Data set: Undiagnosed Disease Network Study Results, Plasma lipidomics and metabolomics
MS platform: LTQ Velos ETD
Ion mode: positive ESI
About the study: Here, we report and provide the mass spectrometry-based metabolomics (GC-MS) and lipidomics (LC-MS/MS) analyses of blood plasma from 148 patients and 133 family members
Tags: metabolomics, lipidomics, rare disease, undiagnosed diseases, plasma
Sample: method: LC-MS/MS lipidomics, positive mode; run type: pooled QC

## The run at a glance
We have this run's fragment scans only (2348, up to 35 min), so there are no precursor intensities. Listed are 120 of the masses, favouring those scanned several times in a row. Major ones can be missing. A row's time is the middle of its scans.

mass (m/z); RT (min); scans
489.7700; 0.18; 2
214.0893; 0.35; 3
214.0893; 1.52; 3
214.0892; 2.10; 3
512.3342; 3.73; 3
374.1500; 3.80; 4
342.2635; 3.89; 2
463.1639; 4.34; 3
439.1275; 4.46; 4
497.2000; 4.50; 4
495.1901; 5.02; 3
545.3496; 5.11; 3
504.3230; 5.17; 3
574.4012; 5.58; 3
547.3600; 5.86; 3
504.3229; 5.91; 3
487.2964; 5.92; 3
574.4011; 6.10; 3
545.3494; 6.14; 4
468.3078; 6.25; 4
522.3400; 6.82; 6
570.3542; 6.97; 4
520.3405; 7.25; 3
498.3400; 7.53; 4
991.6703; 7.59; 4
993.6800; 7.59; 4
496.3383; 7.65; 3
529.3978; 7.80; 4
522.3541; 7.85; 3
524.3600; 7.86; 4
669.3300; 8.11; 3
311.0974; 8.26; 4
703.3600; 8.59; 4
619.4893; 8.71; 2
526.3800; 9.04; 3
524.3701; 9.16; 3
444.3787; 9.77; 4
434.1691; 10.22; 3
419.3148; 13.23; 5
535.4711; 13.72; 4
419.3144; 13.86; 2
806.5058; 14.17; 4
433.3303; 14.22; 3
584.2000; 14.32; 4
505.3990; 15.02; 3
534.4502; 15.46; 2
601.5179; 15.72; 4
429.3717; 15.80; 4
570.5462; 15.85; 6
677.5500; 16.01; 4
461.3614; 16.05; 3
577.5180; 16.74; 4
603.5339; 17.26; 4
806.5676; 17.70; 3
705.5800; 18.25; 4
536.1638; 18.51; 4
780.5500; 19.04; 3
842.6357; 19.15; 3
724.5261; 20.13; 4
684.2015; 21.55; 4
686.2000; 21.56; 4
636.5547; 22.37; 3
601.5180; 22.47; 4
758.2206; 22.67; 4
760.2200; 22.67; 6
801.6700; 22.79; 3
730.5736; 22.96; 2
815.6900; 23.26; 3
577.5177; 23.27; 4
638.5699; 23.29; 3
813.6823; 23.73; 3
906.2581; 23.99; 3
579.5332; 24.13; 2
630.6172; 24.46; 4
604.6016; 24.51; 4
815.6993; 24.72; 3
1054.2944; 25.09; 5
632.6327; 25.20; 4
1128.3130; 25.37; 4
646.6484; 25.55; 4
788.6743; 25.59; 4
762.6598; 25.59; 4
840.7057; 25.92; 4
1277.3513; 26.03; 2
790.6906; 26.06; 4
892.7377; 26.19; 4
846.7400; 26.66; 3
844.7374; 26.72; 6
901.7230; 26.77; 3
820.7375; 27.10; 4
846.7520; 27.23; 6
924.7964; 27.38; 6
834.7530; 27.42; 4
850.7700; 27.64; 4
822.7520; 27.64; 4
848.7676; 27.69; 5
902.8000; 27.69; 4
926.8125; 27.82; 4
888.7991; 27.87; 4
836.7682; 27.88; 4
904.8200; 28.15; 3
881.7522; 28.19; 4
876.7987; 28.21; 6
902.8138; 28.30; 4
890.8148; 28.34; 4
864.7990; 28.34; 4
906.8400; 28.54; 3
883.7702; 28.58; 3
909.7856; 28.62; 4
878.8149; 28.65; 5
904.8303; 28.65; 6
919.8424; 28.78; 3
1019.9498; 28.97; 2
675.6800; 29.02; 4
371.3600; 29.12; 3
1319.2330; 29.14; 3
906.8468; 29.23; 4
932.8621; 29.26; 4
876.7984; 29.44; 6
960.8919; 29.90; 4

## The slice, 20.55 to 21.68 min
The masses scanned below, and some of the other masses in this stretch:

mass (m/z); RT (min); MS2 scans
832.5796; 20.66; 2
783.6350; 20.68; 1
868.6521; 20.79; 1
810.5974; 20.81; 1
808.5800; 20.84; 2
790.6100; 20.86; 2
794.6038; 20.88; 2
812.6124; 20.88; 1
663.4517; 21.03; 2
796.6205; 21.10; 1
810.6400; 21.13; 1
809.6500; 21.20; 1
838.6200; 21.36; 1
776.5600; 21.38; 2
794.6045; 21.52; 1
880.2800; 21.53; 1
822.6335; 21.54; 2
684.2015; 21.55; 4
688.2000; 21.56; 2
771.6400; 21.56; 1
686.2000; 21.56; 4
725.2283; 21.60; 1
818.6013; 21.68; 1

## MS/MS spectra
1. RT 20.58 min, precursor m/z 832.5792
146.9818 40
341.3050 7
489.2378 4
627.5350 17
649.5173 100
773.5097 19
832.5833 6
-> A weak lead: PC 38:4, C46H84NO8P, [M+Na]+. Confidence 0.50.
Peak assignments: m/z 146.9818 C2H5NaO4P+; m/z 341.3050 C21H41O3+; m/z 489.2378 C25H39NaO6P+; m/z 627.5350 C41H71O4+; m/z 773.5097 C43H75NaO8P+ (C3H9N lost); m/z 832.5833 C46H84NNaO8P+ precursor

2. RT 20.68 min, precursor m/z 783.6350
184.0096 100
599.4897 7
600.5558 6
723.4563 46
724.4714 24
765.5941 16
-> Best ion formula, uncertain: C45H88N2O6P+. A better scan would help confirm this. Some main peaks are unassigned, so the spectrum may be mixed.

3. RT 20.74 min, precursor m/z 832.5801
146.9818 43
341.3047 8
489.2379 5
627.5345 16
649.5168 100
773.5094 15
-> A weak lead: PC 38:4, C46H84NO8P, [M+Na]+. Confidence 0.50.
Peak assignments: m/z 146.9818 C2H5NaO4P+; m/z 341.3047 C21H41O3+; m/z 489.2379 C25H39NaO6P+; m/z 627.5345 C41H71O4+; m/z 773.5094 C43H75NaO8P+ (C3H9N lost)

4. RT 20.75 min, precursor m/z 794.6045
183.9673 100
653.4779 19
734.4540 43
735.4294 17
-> Best ion formula, uncertain: C46H85NO7P+. A better scan would help confirm this. Some main peaks are unassigned, so the spectrum may be mixed.

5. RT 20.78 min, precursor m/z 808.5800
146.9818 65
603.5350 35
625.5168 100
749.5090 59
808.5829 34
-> Composition C44H84NNaO8P+; not identified further. Confidence 0.95. Likely class: Glycerophospholipids.
Peak assignments: m/z 146.9818 C2H5NaO4P+; m/z 603.5350 C39H71O4+; m/z 749.5090 C41H75NaO8P+ (C3H9N lost); m/z 808.5829 C44H84NNaO8P+ precursor

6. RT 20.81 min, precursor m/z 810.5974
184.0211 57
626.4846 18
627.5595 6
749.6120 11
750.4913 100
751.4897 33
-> Best ion formula, uncertain: C46H85NO8P+. A better scan would help confirm this. Some main peaks are unassigned, so the spectrum may be mixed.

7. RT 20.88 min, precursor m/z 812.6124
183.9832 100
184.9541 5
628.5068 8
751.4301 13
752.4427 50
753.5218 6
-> Best ion formula, uncertain: C46H87NO8P+. A better scan would help confirm this. Some main peaks are unassigned, so the spectrum may be mixed.

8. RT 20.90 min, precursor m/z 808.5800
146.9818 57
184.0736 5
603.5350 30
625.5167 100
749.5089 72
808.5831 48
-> Best ion formula, uncertain: C44H84NNaO8P+. Confidence 0.64. Likely class: Glycerophospholipids.
Peak assignments: m/z 146.9818 C2H5NaO4P+; m/z 603.5350 C39H71O4+; m/z 749.5089 C41H75NaO8P+ (C3H9N lost); m/z 808.5831 C44H84NNaO8P+ precursor

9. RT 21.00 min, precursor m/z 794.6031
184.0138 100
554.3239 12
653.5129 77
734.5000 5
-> Best ion formula, uncertain: C46H85NO7P+. Confidence 0.78. Likely class: Glycerophospholipids. A better scan would help confirm this.
Peak assignments: m/z 554.3239 C29H49NO7P+; m/z 653.5129 C38H72NO5P+•

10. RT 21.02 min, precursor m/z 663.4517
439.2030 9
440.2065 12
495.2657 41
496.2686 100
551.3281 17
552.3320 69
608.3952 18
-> Likely Tris(2,4-di-tert-butylphenyl)phosphate, CC(C)(C)c1ccc(OP(=O)(Oc2ccc(C(C)(C)C)cc2C(C)(C)C)Oc2ccc(C(C)(C)C)cc2C(C)(C)C)c(C(C)(C)C)c1 (C42H63O4P, [M+H]+).

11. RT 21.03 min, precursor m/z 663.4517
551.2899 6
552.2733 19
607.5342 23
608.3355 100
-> Composition C42H64O4P+; not identified further. A better scan would help confirm this. Some main peaks are unassigned, so the spectrum may be mixed.

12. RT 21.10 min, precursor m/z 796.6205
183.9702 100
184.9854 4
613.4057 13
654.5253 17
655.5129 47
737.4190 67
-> Best ion formula, uncertain: C46H87NO7P+. A better scan would help confirm this. Some main peaks are unassigned, so the spectrum may be mixed.

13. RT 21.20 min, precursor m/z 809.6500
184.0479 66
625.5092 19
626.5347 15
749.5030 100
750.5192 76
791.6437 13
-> Best ion formula, uncertain: C47H90N2O6P+. A better scan would help confirm this. Some main peaks are unassigned, so the spectrum may be mixed.

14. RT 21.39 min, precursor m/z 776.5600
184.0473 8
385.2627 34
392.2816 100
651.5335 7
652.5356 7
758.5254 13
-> Best ion formula, uncertain: C45H79NO7P+. A better scan would help confirm this.

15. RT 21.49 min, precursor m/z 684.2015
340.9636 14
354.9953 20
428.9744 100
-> Reads as siloxane background ion. A better scan would help confirm this. Confidence 0.93.

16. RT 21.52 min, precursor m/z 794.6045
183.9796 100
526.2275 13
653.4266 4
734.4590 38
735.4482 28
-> Ion C46H85NO7P+, likely [M+H]+ of C46H84NO7P; structure open. Confidence 0.74. Likely class: Glycerophospholipids. A better scan would help confirm this.

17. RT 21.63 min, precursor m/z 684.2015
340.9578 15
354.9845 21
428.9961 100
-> Reads as siloxane background ion. A better scan would help confirm this. Confidence 0.93.

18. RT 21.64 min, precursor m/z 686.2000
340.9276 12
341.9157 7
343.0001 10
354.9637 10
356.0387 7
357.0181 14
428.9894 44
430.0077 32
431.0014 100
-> Reads as siloxane background ion. A better scan would help confirm this. Confidence 0.93.

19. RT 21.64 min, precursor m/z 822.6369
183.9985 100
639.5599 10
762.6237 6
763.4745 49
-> Best ion formula, uncertain: C48H89NO7P+. A better scan would help confirm this.

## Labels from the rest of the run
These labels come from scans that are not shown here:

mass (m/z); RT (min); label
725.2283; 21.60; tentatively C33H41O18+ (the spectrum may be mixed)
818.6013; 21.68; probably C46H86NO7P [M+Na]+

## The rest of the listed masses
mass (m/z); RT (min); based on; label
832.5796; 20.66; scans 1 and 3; tentatively PC 38:4, C46H84NO8P [M+Na]+
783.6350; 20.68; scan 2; tentatively C45H88N2O6P+ (the spectrum may be mixed)
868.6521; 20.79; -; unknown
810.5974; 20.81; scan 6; tentatively C46H85NO8P+ (the spectrum may be mixed)
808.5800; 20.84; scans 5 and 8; C44H84NNaO8P+
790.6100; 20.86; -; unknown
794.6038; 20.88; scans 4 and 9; tentatively C46H85NO7P+ (the spectrum may be mixed)
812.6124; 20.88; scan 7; tentatively C46H87NO8P+ (the spectrum may be mixed)
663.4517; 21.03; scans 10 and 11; likely Tris(2,4-di-tert-butylphenyl)phosphate, C42H63O4P [M+H]+, usually a lab contaminant
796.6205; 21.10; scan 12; tentatively C46H87NO7P+ (the spectrum may be mixed)
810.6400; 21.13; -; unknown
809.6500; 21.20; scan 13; tentatively C47H90N2O6P+ (the spectrum may be mixed)
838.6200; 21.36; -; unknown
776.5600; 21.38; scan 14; tentatively C45H79NO7P+
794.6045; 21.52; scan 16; probably C46H84NO7P [M+H]+
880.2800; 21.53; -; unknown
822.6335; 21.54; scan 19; tentatively C48H89NO7P+
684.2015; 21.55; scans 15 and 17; probably a siloxane background ion
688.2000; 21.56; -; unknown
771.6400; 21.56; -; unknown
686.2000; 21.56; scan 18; probably a siloxane background ion